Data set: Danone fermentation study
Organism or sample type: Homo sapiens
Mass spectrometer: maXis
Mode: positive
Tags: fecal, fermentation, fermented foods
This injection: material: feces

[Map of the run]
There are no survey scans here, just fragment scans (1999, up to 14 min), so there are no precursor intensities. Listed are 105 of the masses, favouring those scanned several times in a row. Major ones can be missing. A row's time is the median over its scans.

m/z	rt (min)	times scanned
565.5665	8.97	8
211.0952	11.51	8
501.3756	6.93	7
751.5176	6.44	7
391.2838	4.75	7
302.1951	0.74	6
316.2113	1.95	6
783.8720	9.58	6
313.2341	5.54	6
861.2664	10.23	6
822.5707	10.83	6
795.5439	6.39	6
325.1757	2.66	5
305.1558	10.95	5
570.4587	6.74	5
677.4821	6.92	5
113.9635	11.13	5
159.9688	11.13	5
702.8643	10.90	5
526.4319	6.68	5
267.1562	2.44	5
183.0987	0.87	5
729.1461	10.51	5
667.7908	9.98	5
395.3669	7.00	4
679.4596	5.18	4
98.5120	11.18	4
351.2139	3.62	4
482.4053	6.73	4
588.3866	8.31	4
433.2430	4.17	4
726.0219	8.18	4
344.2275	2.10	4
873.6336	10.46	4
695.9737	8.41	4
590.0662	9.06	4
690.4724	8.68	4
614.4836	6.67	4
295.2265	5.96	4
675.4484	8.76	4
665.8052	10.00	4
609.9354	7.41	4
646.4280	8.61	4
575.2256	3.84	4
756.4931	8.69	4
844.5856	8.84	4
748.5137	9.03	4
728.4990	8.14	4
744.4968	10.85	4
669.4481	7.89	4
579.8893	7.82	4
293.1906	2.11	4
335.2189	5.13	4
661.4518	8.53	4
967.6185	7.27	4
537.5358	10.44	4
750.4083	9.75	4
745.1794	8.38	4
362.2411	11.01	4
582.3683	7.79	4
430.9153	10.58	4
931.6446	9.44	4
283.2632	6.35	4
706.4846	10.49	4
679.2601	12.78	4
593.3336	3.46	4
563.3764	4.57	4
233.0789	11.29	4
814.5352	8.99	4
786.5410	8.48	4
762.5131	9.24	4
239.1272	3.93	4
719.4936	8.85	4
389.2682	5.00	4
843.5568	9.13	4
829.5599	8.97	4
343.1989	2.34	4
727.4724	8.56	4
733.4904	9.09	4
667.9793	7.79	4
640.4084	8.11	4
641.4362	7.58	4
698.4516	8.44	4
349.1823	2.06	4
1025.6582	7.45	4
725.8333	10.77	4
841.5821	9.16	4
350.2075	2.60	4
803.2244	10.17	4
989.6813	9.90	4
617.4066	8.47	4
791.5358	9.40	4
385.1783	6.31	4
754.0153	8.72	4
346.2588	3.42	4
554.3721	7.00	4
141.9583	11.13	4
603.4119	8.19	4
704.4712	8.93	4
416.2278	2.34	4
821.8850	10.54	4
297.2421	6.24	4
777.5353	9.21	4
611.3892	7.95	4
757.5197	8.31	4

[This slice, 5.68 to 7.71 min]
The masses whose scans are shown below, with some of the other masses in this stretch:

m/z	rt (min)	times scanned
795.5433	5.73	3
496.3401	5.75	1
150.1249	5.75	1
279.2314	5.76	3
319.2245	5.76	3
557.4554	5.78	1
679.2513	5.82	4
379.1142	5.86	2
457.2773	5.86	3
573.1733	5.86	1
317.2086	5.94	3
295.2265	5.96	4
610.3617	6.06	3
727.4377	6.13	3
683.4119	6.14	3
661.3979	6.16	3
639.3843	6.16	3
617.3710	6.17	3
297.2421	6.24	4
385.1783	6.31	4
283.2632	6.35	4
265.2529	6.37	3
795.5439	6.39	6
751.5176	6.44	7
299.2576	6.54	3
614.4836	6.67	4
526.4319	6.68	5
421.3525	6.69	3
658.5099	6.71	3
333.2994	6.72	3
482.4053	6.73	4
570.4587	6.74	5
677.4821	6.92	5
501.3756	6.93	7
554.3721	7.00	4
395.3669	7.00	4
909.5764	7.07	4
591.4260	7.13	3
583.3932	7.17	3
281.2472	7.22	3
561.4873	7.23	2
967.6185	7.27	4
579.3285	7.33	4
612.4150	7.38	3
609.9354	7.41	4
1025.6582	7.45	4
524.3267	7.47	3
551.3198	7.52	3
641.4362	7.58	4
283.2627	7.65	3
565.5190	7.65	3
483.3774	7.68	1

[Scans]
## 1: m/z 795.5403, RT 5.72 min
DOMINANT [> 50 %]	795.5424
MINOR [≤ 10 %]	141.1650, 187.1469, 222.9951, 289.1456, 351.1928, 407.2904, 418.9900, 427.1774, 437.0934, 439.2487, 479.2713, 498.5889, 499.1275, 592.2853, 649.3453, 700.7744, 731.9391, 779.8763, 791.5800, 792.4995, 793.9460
Ion formula probably C39H80NaO14+. Another ion of the same compound would help confirm this.

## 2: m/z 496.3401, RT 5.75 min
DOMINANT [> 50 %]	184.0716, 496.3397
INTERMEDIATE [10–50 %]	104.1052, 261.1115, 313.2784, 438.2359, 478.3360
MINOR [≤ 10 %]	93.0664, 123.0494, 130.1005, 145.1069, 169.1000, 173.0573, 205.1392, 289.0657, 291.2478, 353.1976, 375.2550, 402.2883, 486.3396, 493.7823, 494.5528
The ion is C24H51NO7P+.

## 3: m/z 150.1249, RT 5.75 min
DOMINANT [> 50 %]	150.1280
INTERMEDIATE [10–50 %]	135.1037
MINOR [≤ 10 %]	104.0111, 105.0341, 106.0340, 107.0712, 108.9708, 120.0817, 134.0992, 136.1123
Ion formula probably C10H16N+.
Peak assignments: 135.1037 C9H13N+• | 136.1123 C9H14N+ loss of CH2 | 150.1280 C10H16N+ (precursor)

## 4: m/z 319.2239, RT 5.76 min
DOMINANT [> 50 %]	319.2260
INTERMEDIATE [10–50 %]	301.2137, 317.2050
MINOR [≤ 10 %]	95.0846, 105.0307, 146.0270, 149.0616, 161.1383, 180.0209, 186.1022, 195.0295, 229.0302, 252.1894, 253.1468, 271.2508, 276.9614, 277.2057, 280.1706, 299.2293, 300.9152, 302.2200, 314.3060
Ion formula probably C18H32NaO3+. This scan alone may not settle the call.

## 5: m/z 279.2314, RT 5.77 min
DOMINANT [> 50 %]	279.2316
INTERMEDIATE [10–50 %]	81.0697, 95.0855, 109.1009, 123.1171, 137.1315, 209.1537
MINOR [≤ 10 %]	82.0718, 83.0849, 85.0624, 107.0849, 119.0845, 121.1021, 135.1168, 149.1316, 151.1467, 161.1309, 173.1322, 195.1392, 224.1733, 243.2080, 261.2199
Probably FA 18:3, C18H30O2, as [M+H]+.
Peak assignments: 81.0697 C6H9+ loss of C12H22O2 | 83.0849 C6H11+ loss of C12H20O2 | 95.0855 C7H11+ loss of C11H20O2 | 107.0849 C8H11+ loss of C10H20O2 | 109.1009 C8H13+ loss of C10H18O2 | 119.0845 C9H11+ loss of C9H20O2 | 123.1171 C9H15+ loss of C9H16O2 | 135.1168 C10H15+ loss of C8H16O2 | 137.1315 C10H17+ loss of C8H14O2 | 149.1316 C11H17+ loss of C7H14O2 | 209.1537 C13H21O2+ loss of C5H10 | 261.2199 C18H29O+ loss of H2O | 279.2316 C18H31O2+ (precursor)

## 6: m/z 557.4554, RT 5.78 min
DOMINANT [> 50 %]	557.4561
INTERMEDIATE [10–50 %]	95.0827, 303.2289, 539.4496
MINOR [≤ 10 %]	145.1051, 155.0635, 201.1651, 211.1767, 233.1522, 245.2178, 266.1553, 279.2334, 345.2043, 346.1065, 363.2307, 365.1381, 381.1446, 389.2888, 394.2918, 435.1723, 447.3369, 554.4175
Comes out with scan 5, and together they fit one molecule, C18H30O2, as [M+H]+ there and [2M+H]+ here. The ion is then C36H61O4+.

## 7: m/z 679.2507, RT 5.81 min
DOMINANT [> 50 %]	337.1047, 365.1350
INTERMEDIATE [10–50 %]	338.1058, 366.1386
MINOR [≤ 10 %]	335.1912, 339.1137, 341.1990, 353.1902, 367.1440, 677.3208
Ion formula probably C38H40NaO10+. Another ion of the same compound would help confirm this.
Peak assignments: 365.1350 C20H22NaO5+

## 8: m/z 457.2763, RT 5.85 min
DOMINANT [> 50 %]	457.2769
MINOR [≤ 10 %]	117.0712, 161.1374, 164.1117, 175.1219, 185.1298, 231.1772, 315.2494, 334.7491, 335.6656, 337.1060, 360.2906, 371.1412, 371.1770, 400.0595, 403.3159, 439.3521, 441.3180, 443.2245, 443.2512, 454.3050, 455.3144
Ion formula probably C22H42NaO8+. Another ion of the same compound would help confirm this.

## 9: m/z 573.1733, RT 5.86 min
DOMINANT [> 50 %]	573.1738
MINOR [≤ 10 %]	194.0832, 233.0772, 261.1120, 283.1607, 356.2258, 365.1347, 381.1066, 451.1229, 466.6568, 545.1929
Ion formula probably C30H30NaO10+. This scan alone may not settle the call.

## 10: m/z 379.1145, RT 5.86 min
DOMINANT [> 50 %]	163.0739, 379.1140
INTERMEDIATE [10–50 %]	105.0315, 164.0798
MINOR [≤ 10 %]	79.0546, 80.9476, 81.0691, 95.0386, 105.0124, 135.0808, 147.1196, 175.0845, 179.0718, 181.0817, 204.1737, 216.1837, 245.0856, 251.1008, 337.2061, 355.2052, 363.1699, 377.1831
Ion formula probably C20H20NaO6+. This scan alone may not settle the call.

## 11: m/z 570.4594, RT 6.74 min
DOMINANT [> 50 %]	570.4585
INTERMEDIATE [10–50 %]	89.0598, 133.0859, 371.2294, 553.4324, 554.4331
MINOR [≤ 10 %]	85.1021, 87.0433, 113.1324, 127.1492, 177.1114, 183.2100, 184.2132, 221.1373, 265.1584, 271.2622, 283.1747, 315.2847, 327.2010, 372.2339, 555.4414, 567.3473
C29H64NO9+; most likely C29H60O9 as [M+NH4]+. No structure assigned. Likely class: Organooxygen compounds.
Peak assignments: 85.1021 C6H13+ | 87.0433 C4H7O2+ | 89.0598 C4H9O2+ | 113.1324 C8H17+ | 133.0859 C6H13O3+ | 177.1114 C8H17O4+ | 183.2100 C13H27+ | 221.1373 C10H21O5+ | 271.2622 C17H35O2+ | 283.1747 C12H27O7+ | 553.4324 C29H61O9+ loss of NH3 | 570.4585 C29H64NO9+ (precursor)
Possible structures for C29H60O9 [M+NH4]+ (probability): CCCCCCCCCCCCCOCCOCCOCCOCCOCCOCCOCCOCCO 33% | CC(C)CCCCCCCCCCOCCOCCOCCOCCOCCOCCOCCOCCO 7% | other 60%

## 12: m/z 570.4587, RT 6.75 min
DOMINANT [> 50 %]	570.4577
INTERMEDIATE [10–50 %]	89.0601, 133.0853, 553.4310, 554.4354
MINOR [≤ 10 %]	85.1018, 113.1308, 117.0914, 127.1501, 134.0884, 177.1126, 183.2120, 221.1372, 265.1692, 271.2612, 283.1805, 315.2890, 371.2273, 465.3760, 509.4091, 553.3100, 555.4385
C29H64NO9+; most likely C29H60O9 as [M+NH4]+. No structure assigned. Likely class: Organooxygen compounds.
Peak assignments: 85.1018 C6H13+ | 89.0601 C4H9O2+ | 117.0914 C6H13O2+ | 133.0853 C6H13O3+ | 177.1126 C8H17O4+ | 271.2612 C17H35O2+ | 371.2273 C16H35O9+ loss of C13H29N | 553.4310 C29H61O9+ loss of NH3 | 570.4577 C29H64NO9+ (precursor)
Possible structures for C29H60O9 [M+NH4]+ (probability): CCCCCCCCCCCCCOCCOCCOCCOCCOCCOCCOCCOCCO 33% | CC(C)CCCCCCCCCCOCCOCCOCCOCCOCCOCCOCCOCCO 7% | other 60%

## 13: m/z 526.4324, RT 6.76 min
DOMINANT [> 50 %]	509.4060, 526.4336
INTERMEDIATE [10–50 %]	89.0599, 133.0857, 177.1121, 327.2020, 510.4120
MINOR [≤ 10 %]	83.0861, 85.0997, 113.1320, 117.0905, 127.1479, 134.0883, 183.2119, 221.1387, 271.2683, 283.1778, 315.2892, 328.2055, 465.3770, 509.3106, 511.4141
C27H60NO8+; most likely C27H56O8 as [M+NH4]+. No structure assigned. Likely class: Organooxygen compounds.
Peak assignments: 113.1320 C8H17+ | 327.2020 C14H31O8+ loss of C13H29N | 509.4060 C27H57O8+ loss of NH3 | 526.4336 C27H60NO8+ (precursor)
Possible structures for C27H56O8 [M+NH4]+ (probability): CCCCCCCCCCCCCOCCOCCOCCOCCOCCOCCOCCO 23% | CC(C)CCCCCCCCCCOCCOCCOCCOCCOCCOCCOCCO 16% | other 61%

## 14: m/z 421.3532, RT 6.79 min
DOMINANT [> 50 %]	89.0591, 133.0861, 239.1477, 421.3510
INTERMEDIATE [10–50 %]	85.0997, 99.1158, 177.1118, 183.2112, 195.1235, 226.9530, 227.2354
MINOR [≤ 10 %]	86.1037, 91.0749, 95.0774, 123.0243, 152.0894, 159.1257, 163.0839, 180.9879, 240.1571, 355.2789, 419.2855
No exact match. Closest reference: Laureth-5, CCCCCCCCCCCCOCCOCCOCCOCCOCCO ([M+H]+ 407.3367), shifted by +14.0157 (+CH2). (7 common, 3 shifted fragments) Formula C23H48O6, [M+H]+. The scaffold is a hypothesis.
Peak assignments: 99.1158 C7H15+ | 183.2112 C13H27+ | 195.1235 C8H19O5+ | 239.1477 C10H23O6+ loss of C13H26 | 421.3510 C23H49O6+ (precursor)

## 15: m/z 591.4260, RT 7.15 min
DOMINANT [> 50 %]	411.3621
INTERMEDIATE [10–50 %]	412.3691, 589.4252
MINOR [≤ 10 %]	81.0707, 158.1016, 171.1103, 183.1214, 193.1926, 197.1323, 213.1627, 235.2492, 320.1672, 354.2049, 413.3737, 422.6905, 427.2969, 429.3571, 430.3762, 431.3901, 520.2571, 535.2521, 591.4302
C35H59O7+; most likely C35H58O7 as [M+H]+. No structure assigned.
Peak assignments: 411.3621 C29H47O+ loss of C6H12O6 | 412.3691 C29H48O+• | 591.4302 C35H59O7+ (precursor)
Possible structures for C35H58O7 [M+H]+ (probability): CCC(CCC(C)C1CCC2C3C(=O)C=C4CC(OC5OC(CO)C(O)C(O)C5O)CCC4(C)C3CCC12C)C(C)C 47% | other 53%

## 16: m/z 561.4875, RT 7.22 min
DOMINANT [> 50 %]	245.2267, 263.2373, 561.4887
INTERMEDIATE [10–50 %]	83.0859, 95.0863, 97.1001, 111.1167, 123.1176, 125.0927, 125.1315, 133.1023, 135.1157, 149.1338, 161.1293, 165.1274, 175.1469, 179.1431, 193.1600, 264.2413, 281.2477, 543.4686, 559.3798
The ion is C36H65O4+.
Peak assignments: 83.0859 C6H11+ | 95.0863 C7H11+ | 97.1001 C7H13+ | 111.1167 C8H15+ | 123.1176 C9H15+ | 125.1315 C9H17+ | 135.1157 C10H15+ | 165.1274 C11H17O+ | 175.1469 C13H19+ | 179.1431 C12H19O+ | 245.2267 C18H29+ | 263.2373 C18H31O+ | 281.2477 C18H33O2+ | 561.4887 C36H65O4+ (precursor)

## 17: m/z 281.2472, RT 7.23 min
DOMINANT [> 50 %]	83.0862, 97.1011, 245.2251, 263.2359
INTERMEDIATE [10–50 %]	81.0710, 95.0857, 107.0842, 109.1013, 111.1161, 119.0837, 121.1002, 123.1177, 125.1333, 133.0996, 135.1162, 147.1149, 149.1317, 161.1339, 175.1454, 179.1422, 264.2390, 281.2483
The ion is C18H33O2+. Likely class: Fatty Acyls.
Peak assignments: 83.0862 C6H11+ loss of C12H22O2 | 95.0857 C7H11+ loss of C11H22O2 | 97.1011 C7H13+ loss of C11H20O2 | 109.1013 C8H13+ loss of C10H20O2 | 111.1161 C8H15+ loss of C10H18O2 | 121.1002 C9H13+ loss of C9H20O2 | 125.1333 C9H17+ loss of C9H16O2 | 135.1162 C10H15+ loss of C8H18O2 | 149.1317 C11H17+ loss of C7H16O2 | 179.1422 C12H19O+ loss of C6H14O | 245.2251 C18H29+ loss of 2 H2O | 263.2359 C18H31O+ loss of H2O | 281.2483 C18H33O2+ (precursor)

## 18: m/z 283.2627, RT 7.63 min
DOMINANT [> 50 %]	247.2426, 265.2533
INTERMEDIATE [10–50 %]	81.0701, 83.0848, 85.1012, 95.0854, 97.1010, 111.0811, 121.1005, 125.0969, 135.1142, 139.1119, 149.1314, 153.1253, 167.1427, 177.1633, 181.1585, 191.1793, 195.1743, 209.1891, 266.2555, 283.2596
C18H35O2+; most likely C18H34O2 as [M+H]+. No structure assigned.
Peak assignments: 81.0701 C6H9+ | 83.0848 C6H11+ | 85.1012 C6H13+ loss of C12H22O2 | 95.0854 C7H11+ loss of C11H24O2 | 97.1010 C7H13+ loss of C11H22O2 | 111.0811 C7H11O+ loss of C11H24O | 121.1005 C9H13+ | 139.1119 C9H15O+ loss of C9H20O | 149.1314 C11H17+ | 167.1427 C11H19O+ loss of C7H16O | 181.1585 C12H21O+ loss of C6H14O | 195.1743 C13H23O+ loss of C5H12O | 209.1891 C14H25O+ loss of C4H10O | 247.2426 C18H31+ loss of 2 H2O | 265.2533 C18H33O+ loss of H2O | 283.2596 C18H35O2+ (precursor)

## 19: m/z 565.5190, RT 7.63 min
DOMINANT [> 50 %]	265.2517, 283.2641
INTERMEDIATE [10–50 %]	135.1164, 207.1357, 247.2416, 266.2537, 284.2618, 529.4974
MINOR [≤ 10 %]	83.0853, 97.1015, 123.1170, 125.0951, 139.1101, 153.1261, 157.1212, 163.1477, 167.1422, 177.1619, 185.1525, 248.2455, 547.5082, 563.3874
Comes out with scan 18, and the two masses fit one molecule, C18H34O2, as [M+H]+ there and [2M+H]+ here. That would make the ion C36H69O4+.
Peak assignments: 83.0853 C6H11+ | 97.1015 C7H13+ | 123.1170 C9H15+ | 125.0951 C8H13O+ | 135.1164 C10H15+ | 157.1212 C9H17O2+ | 163.1477 C12H19+ | 167.1422 C11H19O+ | 185.1525 C11H21O2+ | 247.2416 C18H31+ | 265.2517 C18H33O+ | 283.2641 C18H35O2+ | 529.4974 C36H65O2+ loss of 2 H2O | 547.5082 C36H67O3+ loss of H2O

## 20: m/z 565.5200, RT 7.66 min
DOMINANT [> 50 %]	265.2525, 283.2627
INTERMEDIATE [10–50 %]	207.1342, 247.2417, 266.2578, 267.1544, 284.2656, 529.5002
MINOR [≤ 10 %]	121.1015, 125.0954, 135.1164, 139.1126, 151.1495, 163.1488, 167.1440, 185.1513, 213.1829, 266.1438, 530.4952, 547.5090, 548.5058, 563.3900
Elutes with scan 18, and together they fit one molecule, C18H34O2, as [M+H]+ there and [2M+H]+ here. The ion is then C36H69O4+.
Peak assignments: 121.1015 C9H13+ | 125.0954 C8H13O+ | 135.1164 C10H15+ | 163.1488 C12H19+ | 247.2417 C18H31+ | 265.2525 C18H33O+ | 283.2627 C18H35O2+ | 529.5002 C36H65O2+ loss of 2 H2O | 547.5090 C36H67O3+ loss of H2O

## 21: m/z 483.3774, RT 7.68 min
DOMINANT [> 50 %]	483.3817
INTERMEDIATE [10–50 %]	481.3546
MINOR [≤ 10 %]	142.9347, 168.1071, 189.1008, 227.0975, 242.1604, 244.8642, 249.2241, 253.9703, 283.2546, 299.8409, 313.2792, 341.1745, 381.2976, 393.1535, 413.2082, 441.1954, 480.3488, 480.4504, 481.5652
Ion formula probably C30H52NaO3+. This scan alone may not settle the call.

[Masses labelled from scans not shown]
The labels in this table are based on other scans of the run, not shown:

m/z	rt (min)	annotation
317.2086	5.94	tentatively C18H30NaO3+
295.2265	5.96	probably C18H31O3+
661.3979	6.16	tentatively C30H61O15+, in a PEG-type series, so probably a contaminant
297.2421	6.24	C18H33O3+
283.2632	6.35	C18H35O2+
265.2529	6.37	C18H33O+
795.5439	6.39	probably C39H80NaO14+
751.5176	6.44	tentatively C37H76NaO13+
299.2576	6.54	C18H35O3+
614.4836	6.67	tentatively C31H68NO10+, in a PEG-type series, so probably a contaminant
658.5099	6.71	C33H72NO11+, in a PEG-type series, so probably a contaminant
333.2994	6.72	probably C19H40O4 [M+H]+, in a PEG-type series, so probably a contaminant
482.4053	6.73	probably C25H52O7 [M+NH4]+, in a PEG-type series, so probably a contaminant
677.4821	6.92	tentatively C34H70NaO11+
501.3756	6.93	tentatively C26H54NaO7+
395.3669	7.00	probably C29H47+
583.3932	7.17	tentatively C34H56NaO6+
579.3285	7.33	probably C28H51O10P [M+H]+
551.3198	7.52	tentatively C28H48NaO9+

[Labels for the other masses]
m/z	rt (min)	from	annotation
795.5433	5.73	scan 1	tentatively C39H80NaO14+
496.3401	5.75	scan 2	probably C24H51NO7P+
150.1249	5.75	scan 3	tentatively C10H16N+
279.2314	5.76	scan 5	likely FA 18:3, C18H30O2 [M+H]+
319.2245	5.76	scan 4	tentatively C18H32NaO3+
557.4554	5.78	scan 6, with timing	probably [2M+H]+ of the molecule that gives 279.2314 (likely FA 18:3)
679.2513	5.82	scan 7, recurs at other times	tentatively C38H40NaO10+ (perhaps background, or a peak's tail)
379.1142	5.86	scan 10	tentatively C20H20NaO6+
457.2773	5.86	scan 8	tentatively C22H42NaO8+
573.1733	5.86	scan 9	tentatively C30H30NaO10+
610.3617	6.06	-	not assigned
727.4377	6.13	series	likely an ethoxylated polymer, in a series with steps of C2H4O
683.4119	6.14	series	likely an ethoxylated polymer, in a series with steps of C2H4O
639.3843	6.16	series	likely an ethoxylated polymer, in a series with steps of C2H4O
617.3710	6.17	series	likely an ethoxylated polymer, in a series with steps of C2H4O
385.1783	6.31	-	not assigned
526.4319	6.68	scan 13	probably C27H56O8 [M+NH4]+, in a PEG-type series, so probably a contaminant
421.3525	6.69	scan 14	probably C23H48O6 [M+H]+, in a PEG-type series, so probably a contaminant
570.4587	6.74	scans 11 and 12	probably C29H60O9 [M+NH4]+, in a PEG-type series, so probably a contaminant
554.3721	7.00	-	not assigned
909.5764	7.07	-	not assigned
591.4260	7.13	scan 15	probably C35H58O7 [M+H]+
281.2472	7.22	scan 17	C18H33O2+
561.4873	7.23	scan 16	C36H65O4+
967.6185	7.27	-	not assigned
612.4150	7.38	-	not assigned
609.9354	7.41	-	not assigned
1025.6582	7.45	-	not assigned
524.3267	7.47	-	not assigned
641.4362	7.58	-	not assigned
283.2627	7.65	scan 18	probably C18H34O2 [M+H]+
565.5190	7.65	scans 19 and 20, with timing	probably [2M+H]+ of the molecule that gives 283.2627 (C18H34O2)
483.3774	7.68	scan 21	tentatively C30H52NaO3+

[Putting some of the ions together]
- At 5.76 min, 2 masses probably come from one molecule, likely FA 18:3 (C18H30O2): 279.2314 [M+H]+ and 557.4554 [2M+H]+.
- At 7.65 min, 2 masses probably come from one molecule, C18H34O2: 283.2627 [M+H]+ and 565.5190 [2M+H]+.